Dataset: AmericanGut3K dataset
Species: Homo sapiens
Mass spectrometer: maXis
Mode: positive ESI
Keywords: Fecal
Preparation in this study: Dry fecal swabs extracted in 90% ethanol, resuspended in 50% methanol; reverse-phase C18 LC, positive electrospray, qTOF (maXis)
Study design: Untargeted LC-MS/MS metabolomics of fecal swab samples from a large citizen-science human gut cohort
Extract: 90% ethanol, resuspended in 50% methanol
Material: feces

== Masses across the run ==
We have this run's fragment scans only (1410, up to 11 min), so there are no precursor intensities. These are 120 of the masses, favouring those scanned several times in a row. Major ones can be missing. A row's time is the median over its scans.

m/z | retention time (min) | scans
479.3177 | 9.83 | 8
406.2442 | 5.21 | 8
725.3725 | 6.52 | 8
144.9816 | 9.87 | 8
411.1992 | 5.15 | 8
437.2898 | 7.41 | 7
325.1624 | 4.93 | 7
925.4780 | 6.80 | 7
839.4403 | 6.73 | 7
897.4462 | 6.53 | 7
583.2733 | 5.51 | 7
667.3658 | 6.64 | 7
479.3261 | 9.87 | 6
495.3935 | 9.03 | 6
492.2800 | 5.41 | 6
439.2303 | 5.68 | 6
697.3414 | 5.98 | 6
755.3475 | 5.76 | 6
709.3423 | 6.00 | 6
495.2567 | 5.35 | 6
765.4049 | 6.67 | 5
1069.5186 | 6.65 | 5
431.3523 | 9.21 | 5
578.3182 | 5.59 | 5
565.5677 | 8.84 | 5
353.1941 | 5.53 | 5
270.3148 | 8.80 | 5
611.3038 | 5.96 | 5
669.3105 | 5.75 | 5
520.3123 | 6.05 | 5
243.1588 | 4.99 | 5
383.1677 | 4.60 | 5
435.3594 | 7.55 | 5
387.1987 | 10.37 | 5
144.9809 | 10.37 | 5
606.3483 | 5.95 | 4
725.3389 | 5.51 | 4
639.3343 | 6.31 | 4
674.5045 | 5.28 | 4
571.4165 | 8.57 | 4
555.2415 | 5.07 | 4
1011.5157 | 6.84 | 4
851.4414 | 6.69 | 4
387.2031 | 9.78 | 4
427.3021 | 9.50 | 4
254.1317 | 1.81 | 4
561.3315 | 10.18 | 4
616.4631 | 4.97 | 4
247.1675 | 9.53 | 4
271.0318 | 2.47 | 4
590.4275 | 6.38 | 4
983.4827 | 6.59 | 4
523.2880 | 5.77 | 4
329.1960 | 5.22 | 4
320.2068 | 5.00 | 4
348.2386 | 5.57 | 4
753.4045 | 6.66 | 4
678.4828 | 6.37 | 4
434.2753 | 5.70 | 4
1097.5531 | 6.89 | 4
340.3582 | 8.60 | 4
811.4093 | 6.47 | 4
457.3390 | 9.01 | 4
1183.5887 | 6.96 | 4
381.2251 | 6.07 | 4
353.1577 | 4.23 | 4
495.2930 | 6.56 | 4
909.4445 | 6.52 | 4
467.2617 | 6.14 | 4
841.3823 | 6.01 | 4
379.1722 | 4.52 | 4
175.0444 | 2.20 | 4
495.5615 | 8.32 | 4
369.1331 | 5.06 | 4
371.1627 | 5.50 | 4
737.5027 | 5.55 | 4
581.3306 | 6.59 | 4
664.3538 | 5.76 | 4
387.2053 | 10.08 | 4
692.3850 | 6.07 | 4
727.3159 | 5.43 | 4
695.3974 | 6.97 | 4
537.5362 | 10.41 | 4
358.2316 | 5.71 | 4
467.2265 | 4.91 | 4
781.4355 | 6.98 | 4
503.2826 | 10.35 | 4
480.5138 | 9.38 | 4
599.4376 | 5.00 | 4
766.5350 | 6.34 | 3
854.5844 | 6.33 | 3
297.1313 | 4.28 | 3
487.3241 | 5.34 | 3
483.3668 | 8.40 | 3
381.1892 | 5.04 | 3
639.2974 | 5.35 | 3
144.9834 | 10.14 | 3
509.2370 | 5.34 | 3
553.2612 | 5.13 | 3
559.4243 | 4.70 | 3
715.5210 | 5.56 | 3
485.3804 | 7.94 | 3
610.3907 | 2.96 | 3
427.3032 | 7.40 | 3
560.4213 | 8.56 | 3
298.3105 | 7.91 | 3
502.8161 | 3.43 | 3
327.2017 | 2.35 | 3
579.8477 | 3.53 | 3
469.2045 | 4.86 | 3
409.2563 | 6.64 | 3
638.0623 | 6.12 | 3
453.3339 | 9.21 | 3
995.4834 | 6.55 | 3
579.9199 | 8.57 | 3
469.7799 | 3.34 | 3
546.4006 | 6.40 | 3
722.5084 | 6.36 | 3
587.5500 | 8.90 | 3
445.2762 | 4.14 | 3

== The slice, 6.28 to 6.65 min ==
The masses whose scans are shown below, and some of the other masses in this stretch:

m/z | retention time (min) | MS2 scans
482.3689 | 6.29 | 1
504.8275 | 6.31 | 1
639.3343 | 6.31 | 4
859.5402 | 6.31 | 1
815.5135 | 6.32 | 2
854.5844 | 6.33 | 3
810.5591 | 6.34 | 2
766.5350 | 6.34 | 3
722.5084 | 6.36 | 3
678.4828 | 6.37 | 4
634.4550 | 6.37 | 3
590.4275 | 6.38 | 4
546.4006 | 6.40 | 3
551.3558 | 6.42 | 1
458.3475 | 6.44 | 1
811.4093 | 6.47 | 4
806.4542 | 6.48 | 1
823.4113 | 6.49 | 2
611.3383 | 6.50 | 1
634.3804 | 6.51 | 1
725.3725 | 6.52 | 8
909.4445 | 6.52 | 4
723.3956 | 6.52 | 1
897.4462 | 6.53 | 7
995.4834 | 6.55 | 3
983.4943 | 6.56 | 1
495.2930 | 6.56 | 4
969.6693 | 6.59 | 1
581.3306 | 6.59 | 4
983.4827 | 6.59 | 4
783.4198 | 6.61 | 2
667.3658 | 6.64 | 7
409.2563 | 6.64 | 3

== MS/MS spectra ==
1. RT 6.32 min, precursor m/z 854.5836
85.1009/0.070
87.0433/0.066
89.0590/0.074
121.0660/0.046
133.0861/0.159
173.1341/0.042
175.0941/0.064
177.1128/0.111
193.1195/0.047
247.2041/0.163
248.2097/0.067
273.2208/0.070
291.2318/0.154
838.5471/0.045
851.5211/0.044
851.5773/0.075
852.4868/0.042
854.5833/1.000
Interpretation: Tentative composition C43H84NO15+. Estimated probability 0.74.
Peaks: 85.1009 = C6H13+ | 87.0433 = C4H7O2+ | 89.0590 = C4H9O2+ | 133.0861 = C6H13O3+ | 177.1128 = C8H17O4+ | 247.2041 = C17H27O+ | 273.2208 = C19H29O+ | 291.2318 = C19H31O2+ | 838.5471 = C42H80NO15+ (CH4 lost) | 854.5833 = C43H84NO15+ precursor

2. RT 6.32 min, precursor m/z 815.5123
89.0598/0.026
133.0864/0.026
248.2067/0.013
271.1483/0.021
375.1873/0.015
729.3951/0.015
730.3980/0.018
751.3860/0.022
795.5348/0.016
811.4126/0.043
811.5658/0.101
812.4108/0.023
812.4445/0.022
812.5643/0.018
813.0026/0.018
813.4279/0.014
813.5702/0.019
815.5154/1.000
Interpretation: Tentative composition C41H76NaO14+. This ion alone may not settle the call.

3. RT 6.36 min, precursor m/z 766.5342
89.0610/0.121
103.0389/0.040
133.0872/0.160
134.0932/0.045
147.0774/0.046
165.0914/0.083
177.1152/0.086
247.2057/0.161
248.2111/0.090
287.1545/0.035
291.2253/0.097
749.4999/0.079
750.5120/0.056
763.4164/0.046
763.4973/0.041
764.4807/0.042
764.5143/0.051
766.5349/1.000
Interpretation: Tentative composition C39H76NO13+. This scan alone may not settle the call.

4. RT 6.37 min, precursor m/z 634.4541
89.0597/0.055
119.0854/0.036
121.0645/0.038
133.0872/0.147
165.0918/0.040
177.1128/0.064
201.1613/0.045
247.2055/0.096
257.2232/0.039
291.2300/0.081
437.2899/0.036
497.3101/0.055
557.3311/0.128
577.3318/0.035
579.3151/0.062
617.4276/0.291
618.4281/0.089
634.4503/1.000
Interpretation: Tentatively Nonoxynol-9, CCCCCCCCCc1ccc(OCCOCCOCCOCCOCCOCCOCCOCCOCCO)cc1 (C33H60O10, [M+NH4]+). This scan alone may not settle the call. Estimated probability 0.54.
Peaks: 89.0597 = C4H9O2+ | 119.0854 = C9H11+ | 121.0645 = C8H9O+ | 177.1128 = C8H17O4+ | 247.2055 = C17H27O+ | 291.2300 = C19H31O2+ | 617.4276 = C33H61O10+ (NH3 lost) | 634.4503 = C33H64NO10+ precursor
Candidates for C33H60O10 [M+NH4]+, with the chance of each: Nonoxynol-9, CCCCCCCCCc1ccc(OCCOCCOCCOCCOCCOCCOCCOCCOCCO)cc1: 0.54 | none of these: 0.46

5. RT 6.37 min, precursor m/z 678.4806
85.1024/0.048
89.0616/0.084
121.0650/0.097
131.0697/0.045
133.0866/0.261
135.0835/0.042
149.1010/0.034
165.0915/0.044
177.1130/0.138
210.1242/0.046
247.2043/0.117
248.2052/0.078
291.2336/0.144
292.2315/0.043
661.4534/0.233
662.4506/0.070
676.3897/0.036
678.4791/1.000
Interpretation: Likely formula C35H64O11 ([M+NH4]+, ion C35H68NO11+). This scan alone may not settle the call. Estimated probability 0.77.
Peaks: 121.0650 = C8H9O+ | 131.0697 = C6H11O3+ | 133.0866 = C6H13O3+ | 165.0915 = C10H13O2+ | 210.1242 = C12H18O3+• | 247.2043 = C17H27O+ | 661.4534 = C35H65O11+ (NH3 lost) | 678.4791 = C35H68NO11+ precursor
Candidates for C35H64O11 [M+NH4]+, with the chance of each: CCCCCCCCCc1ccc(OCCOCCOCCOCCOCCOCCOCCOCCOCCOCCO)cc1: 0.35 | CC(C)CCCCCCc1ccc(OCCOCCOCCOCCOCCOCCOCCOCCOCCOCCO)cc1: 0.05 | CCCCCCCCCc1ccccc1OCCOCCOCCOCCOCCOCCOCCOCCOCCOCCO: 0.05 | none of these: 0.55

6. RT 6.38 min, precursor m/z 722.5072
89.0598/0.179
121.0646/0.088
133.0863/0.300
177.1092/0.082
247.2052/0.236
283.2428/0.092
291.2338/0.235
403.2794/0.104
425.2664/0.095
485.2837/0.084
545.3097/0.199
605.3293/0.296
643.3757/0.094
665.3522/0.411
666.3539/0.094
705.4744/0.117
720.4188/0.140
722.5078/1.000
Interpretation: Tentative composition C37H72NO12+.

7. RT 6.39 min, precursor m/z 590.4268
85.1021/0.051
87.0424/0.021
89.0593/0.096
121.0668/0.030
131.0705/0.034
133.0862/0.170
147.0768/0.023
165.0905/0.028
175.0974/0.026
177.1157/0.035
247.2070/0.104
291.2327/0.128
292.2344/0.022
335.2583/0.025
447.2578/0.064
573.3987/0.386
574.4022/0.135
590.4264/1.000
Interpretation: Likely formula C31H56O9 ([M+NH4]+, ion C31H60NO9+). Estimated probability 0.77.
Peaks: 131.0705 = C6H11O3+ | 165.0905 = C10H13O2+ | 291.2327 = C19H31O2+ | 447.2578 = C22H39O9+ | 573.3987 = C31H57O9+ (NH3 lost) | 590.4264 = C31H60NO9+ precursor
Candidates for C31H56O9 [M+NH4]+, with the chance of each: CCCCCCC(C)(C)c1ccc(OCCOCCOCCOCCOCCOCCOCCOCCO)cc1: 0.19 | CCCCCCCCCc1ccc(OCCOCCOCCOCCOCCOCCOCCOCCO)cc1: 0.18 | none of these: 0.63

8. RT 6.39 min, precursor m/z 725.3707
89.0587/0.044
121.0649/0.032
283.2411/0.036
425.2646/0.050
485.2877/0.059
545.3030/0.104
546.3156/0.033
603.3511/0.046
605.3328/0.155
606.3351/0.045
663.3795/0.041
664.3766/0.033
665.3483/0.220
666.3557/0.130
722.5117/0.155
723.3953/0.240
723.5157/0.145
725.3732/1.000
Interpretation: Tentative composition C35H58NaO14+. This scan alone may not settle the call. Estimated probability 0.77.
Peaks: 89.0587 = C4H9O2+ | 121.0649 = C8H9O+ | 283.2411 = C21H31+ | 425.2646 = C25H38NaO4+ | 485.2877 = C27H42NaO6+ | 546.3156 = C29H47NaO8+• | 605.3328 = C33H49O10+ | 664.3766 = C34H57NaO11+• | 665.3483 = C33H54NaO12+ (C2H4O2 lost) | 725.3732 = C35H58NaO14+ precursor

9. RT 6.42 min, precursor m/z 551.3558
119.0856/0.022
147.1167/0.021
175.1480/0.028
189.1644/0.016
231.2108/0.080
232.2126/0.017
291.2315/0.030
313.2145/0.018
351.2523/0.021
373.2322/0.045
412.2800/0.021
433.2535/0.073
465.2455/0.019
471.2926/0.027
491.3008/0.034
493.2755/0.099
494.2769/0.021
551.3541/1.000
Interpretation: Tentative composition C29H52NaO8+. This ion alone may not settle the call. Estimated probability 0.78.
Peaks: 119.0856 = C9H11+ | 147.1167 = C11H15+ | 175.1480 = C13H19+ | 189.1644 = C14H21+ | 231.2108 = C17H27+ | 291.2315 = C19H31O2+ | 313.2145 = C19H30NaO2+ | 351.2523 = C21H35O4+ | 373.2322 = C21H34NaO4+ | 433.2535 = C23H38NaO6+ | 465.2455 = C23H38NaO8+ (C6H14 lost) | 493.2755 = C25H42NaO8+ (C4H10 lost) | 551.3541 = C29H52NaO8+ precursor

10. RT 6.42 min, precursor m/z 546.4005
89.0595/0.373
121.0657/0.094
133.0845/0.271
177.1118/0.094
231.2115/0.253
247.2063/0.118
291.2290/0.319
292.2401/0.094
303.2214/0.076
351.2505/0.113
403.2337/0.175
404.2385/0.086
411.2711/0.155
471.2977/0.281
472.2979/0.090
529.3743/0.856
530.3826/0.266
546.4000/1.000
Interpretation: Likely formula C29H52O8 ([M+NH4]+, ion C29H56NO8+). Estimated probability 0.86.
Peaks: 231.2115 = C17H27+ | 247.2063 = C17H27O+ | 292.2401 = C19H32O2+• | 403.2337 = C20H35O8+ | 529.3743 = C29H53O8+ (NH3 lost) | 546.4000 = C29H56NO8+ precursor
Candidates for C29H52O8 [M+NH4]+, with the chance of each: CCCCCCC(C)(C)c1ccc(OCCOCCOCCOCCOCCOCCOCCO)cc1: 0.21 | CCCCCCCCCc1ccc(OCCOCCOCCOCCOCCOCCOCCO)cc1: 0.12 | none of these: 0.67

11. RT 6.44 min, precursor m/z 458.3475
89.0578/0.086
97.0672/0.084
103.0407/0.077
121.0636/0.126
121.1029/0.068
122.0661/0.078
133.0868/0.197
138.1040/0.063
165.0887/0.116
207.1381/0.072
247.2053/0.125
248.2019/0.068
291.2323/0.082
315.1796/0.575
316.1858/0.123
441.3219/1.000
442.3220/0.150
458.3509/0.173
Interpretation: Tentative composition C25H48NO6+. This scan alone may not settle the call. Estimated probability 0.81.
Peaks: 121.0636 = C8H9O+ | 207.1381 = C13H19O2+ | 247.2053 = C17H27O+ | 248.2019 = C16H26NO+ | 315.1796 = C16H27O6+ | 441.3219 = C25H45O6+ (NH3 lost) | 458.3509 = C25H48NO6+ precursor

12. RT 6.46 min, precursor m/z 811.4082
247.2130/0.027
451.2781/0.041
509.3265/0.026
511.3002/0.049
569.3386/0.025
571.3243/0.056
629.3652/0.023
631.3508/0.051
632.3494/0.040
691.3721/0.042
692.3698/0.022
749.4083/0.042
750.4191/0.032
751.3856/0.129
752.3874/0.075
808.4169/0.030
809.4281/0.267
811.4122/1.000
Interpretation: Tentative composition C41H63O16+. This scan alone may not settle the call.

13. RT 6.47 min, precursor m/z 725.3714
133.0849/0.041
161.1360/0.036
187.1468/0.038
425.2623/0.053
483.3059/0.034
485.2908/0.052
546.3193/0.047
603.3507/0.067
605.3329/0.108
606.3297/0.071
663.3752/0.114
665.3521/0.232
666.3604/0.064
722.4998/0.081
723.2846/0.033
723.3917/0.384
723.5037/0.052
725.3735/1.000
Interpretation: Tentative composition C35H58NaO14+. This scan alone may not settle the call.

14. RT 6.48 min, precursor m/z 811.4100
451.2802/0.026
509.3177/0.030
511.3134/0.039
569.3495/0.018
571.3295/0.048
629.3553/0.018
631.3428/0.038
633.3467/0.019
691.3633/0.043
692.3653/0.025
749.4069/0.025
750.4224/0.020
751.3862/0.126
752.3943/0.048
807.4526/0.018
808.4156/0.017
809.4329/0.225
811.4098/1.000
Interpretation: Tentative composition C41H63O16+. This scan alone may not settle the call. Estimated probability 0.78.
Peaks: 511.3134 = C24H47O11+ | 571.3295 = C26H51O13+ | 629.3553 = C32H53O12+ | 631.3428 = C35H51O10+ | 633.3467 = C31H53O13+ | 691.3633 = C37H55O12+ | 749.4069 = C40H61O13+ (CH2O3 lost) | 751.3862 = C39H59O14+ (C2H4O2 lost) | 752.3943 = C39H60O14+• | 811.4098 = C41H63O16+ precursor
Candidates for C41H62O16 [M+H]+, with the chance of each: CCOCC1C2(C)CCC3C(C)(C(OC(C)=O)C(OC(C)=O)C4(C)C3(O)CC(C)C3OC34C(=O)OC)C2C(OC(C)=O)C(OC(C)=O)C1(COC)C(C)OC(C)=O: 0.08 | CCOCC1(C(C)OC(C)=O)C(OC(C)=O)C(OC(C)=O)C2C(C)(CCC3C2(C)C(OC(C)=O)C(OC(C)=O)C2(C)C3(O)CC(C)C3OC32C(=O)OC)C1COC: 0.07 | none of these: 0.85

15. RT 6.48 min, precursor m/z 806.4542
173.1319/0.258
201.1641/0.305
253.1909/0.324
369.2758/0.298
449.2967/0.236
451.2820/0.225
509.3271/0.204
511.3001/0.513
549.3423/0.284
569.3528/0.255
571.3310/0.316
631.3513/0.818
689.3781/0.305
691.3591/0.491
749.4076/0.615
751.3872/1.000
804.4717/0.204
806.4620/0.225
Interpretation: Tentative composition C39H68NO16+. This scan alone may not settle the call. Estimated probability 0.78.
Peaks: 173.1319 = C13H17+ | 201.1641 = C15H21+ | 369.2758 = C25H37O2+ | 549.3423 = C31H49O8+ | 569.3528 = C27H53O12+ | 571.3310 = C26H51O13+ | 631.3513 = C28H55O15+ | 691.3591 = C36H53NO12+•

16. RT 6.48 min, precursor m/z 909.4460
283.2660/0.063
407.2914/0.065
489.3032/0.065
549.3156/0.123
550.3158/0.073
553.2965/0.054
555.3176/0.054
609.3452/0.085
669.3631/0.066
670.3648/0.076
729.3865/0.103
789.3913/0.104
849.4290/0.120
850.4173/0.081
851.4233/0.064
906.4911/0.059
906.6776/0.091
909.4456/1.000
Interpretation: Tentative composition C44H70NaO18+. Estimated probability 0.54.
Peaks: 549.3156 = C32H46NaO6+ | 550.3158 = C30H46O9+• | 555.3176 = C29H47O10+ | 670.3648 = C36H55NaO10+• | 849.4290 = C44H65O16+ | 909.4456 = C44H70NaO18+ precursor

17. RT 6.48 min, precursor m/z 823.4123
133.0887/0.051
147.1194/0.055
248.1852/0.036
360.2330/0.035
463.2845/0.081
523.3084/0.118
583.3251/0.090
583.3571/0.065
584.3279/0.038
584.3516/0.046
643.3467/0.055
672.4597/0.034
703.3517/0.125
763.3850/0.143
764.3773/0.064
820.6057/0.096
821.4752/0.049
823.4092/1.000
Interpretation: Tentative composition C40H64NaO16+. This scan alone may not settle the call. Estimated probability 0.77.
Peaks: 463.2845 = C21H44NaO9+ | 583.3571 = C33H52NaO7+ | 643.3467 = C34H52NaO10+ | 763.3850 = C38H60NaO14+ (C2H4O2 lost) | 823.4092 = C40H64NaO16+ precursor

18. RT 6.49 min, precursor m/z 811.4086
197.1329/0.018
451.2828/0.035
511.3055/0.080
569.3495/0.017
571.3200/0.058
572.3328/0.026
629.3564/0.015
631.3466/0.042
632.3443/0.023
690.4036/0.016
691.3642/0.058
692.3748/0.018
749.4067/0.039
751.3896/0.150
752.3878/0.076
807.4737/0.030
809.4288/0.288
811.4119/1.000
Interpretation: Tentative composition C39H64NaO16+. This scan alone may not settle the call.

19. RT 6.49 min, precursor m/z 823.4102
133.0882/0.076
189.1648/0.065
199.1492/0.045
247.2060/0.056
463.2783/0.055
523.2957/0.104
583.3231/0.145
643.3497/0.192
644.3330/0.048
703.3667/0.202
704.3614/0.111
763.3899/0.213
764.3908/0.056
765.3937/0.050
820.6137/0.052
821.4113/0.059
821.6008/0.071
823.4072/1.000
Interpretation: Tentative composition C40H64NaO16+. This scan alone may not settle the call. Estimated probability 0.78.
Peaks: 247.2060 = C17H27O+ | 463.2783 = C28H40NaO4+ | 583.3231 = C32H48NaO8+ | 823.4072 = C40H64NaO16+ precursor

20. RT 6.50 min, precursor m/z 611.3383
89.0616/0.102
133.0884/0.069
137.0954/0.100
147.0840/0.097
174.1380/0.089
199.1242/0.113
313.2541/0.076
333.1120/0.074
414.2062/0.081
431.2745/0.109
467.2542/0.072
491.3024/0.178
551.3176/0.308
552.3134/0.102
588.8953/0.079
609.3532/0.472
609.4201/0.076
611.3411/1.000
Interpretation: Losses from the precursor: C2H4O2 to 551.3176, C6H12O6 to 431.2745.

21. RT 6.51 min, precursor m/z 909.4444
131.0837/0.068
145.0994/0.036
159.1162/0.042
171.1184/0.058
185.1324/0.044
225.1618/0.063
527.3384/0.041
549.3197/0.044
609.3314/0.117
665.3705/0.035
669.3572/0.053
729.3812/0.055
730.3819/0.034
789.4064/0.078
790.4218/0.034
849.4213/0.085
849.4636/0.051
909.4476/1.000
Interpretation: Tentative composition C44H70NaO18+. This scan alone may not settle the call. Estimated probability 0.82.
Peaks: 159.1162 = C12H15+ | 185.1324 = C14H17+ | 549.3197 = C32H46NaO6+ | 609.3314 = C25H53O16+ | 669.3572 = C36H54NaO10+ | 729.3812 = C38H58NaO12+ | 849.4213 = C42H66NaO16+ (C2H4O2 lost) | 909.4476 = C44H70NaO18+ precursor

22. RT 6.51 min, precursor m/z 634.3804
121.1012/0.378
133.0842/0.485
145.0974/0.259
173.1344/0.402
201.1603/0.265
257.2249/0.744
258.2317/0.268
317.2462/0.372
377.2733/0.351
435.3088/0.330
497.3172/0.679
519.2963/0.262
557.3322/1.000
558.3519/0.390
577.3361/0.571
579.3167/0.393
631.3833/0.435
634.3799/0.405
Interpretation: Tentative composition C31H56NO12+. This ion alone may not settle the call.

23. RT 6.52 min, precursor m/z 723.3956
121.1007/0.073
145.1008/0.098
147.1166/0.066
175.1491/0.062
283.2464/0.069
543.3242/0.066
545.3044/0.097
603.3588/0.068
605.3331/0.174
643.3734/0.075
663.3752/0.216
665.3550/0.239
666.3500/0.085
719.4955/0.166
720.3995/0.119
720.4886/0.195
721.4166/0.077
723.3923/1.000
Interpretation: Losses from the precursor: C2H4O2 to 663.3752. Fragments with one fitting formula: 147.1166 C11H15+, 145.1008 C11H13+, 121.1007 C9H13+.

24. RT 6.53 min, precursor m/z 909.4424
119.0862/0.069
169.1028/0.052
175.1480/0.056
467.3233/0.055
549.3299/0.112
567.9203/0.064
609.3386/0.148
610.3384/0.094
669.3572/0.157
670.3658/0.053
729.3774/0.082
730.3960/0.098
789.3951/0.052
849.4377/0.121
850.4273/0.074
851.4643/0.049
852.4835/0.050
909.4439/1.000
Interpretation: Tentative composition C44H70NaO18+. This scan alone may not settle the call. Estimated probability 0.80.
Peaks: 119.0862 = C9H11+ | 175.1480 = C13H19+ | 467.3233 = C23H47O9+ | 609.3386 = C34H50NaO8+ | 669.3572 = C36H54NaO10+ | 670.3658 = C36H55NaO10+• | 729.3774 = C38H58NaO12+ | 909.4439 = C44H70NaO18+ precursor

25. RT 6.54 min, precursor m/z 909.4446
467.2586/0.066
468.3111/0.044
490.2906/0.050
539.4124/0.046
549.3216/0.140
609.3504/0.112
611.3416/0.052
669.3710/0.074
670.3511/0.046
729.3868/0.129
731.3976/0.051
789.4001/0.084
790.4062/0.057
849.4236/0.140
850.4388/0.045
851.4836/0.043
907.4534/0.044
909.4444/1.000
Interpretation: Tentative composition C44H70NaO18+. Estimated probability 0.66.
Peaks: 539.4124 = C28H59O9+ | 549.3216 = C25H50NaO11+ | 609.3504 = C29H53O13+ | 669.3710 = C31H57O15+ | 790.4062 = C40H63NaO14+• | 849.4236 = C42H66NaO16+ (C2H4O2 lost) | 909.4444 = C44H70NaO18+ precursor

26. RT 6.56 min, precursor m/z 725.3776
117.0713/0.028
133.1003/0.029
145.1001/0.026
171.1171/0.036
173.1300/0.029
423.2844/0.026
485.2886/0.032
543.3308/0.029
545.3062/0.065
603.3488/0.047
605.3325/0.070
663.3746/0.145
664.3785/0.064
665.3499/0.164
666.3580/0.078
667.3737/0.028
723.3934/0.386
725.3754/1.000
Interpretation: Fragments with one fitting formula: 171.1171 C13H15+, 145.1001 C11H13+, 133.1003 C10H13+.

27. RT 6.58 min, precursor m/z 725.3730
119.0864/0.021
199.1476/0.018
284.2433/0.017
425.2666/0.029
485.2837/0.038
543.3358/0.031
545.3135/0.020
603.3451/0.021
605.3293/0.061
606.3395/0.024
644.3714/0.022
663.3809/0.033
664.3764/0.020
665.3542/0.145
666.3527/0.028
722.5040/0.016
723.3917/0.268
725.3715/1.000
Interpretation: Tentative composition C35H58NaO14+. This scan alone may not settle the call.

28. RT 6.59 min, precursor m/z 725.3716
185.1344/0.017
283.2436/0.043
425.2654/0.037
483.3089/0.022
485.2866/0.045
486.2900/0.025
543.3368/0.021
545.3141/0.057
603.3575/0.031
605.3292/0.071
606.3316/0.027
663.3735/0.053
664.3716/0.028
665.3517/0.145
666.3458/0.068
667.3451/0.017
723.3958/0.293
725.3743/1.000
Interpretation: Tentative composition C35H58NaO14+. This scan alone may not settle the call. Estimated probability 0.81.
Peaks: 425.2654 = C25H38NaO4+ | 483.3089 = C28H44NaO5+ | 485.2866 = C27H42NaO6+ | 543.3368 = C25H51O12+ | 545.3141 = C24H49O13+ | 603.3575 = C27H55O14+ | 663.3735 = C34H56NaO11+ (CH2O3 lost) | 725.3743 = C35H58NaO14+ precursor

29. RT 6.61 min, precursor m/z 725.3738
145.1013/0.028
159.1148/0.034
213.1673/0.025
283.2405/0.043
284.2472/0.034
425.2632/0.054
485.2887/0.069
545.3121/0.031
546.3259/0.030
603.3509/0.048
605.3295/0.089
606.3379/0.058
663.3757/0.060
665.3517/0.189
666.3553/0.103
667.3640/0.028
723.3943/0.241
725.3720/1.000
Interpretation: Tentative composition C35H58NaO14+. This scan alone may not settle the call. Estimated probability 0.75.
Peaks: 145.1013 = C11H13+ | 425.2632 = C25H38NaO4+ | 485.2887 = C27H42NaO6+ | 545.3121 = C24H49O13+ | 725.3720 = C35H58NaO14+ precursor

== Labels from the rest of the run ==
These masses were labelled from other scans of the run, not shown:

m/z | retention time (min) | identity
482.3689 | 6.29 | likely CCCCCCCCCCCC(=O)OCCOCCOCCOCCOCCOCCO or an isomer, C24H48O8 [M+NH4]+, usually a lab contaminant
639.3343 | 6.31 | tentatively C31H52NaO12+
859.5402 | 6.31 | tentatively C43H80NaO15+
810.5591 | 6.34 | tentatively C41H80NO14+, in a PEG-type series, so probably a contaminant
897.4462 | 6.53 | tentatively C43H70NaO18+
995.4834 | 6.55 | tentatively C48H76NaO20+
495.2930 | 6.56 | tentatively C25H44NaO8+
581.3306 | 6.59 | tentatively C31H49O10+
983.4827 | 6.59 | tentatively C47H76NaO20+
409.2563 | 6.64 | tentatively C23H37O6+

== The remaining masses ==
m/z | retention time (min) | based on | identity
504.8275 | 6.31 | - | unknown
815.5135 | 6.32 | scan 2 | tentatively C41H76NaO14+
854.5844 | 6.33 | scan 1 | tentatively C43H84NO15+, in a PEG-type series, so probably a contaminant
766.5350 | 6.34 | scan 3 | tentatively C39H76NO13+, in a PEG-type series, so probably a contaminant
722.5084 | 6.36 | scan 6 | tentatively C37H72NO12+, in a PEG-type series, so probably a contaminant
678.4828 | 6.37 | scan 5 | probably C35H64O11 [M+NH4]+, in a PEG-type series, so probably a contaminant
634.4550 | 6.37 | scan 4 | tentatively Nonoxynol-9, C33H60O10 [M+NH4]+, usually a lab contaminant
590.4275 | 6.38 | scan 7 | probably C31H56O9 [M+NH4]+, in a PEG-type series, so probably a contaminant
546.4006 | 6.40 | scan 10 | probably C29H52O8 [M+NH4]+, in a PEG-type series, so probably a contaminant
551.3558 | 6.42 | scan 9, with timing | probably [M+Na]+ of the molecule that gives 546.4006 (C29H52O8), in a PEG-type series, so probably a contaminant
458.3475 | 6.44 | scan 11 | tentatively C25H48NO6+
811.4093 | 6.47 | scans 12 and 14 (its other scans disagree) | tentatively C41H63O16+
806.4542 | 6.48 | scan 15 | tentatively C39H68NO16+
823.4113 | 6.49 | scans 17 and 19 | tentatively C40H64NaO16+
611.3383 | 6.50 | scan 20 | unknown
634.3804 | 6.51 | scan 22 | tentatively C31H56NO12+
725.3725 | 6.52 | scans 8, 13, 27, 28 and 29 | tentatively C35H58NaO14+
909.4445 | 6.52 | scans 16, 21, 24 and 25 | tentatively C44H70NaO18+
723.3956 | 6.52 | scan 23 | unknown
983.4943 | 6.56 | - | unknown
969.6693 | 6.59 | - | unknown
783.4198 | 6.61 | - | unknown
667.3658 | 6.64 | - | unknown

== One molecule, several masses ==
- At 6.40 min, 2 masses probably come from one molecule, C29H52O8, in a PEG-type series, so probably a contaminant: 546.4006 [M+NH4]+ and 551.3558 [M+Na]+.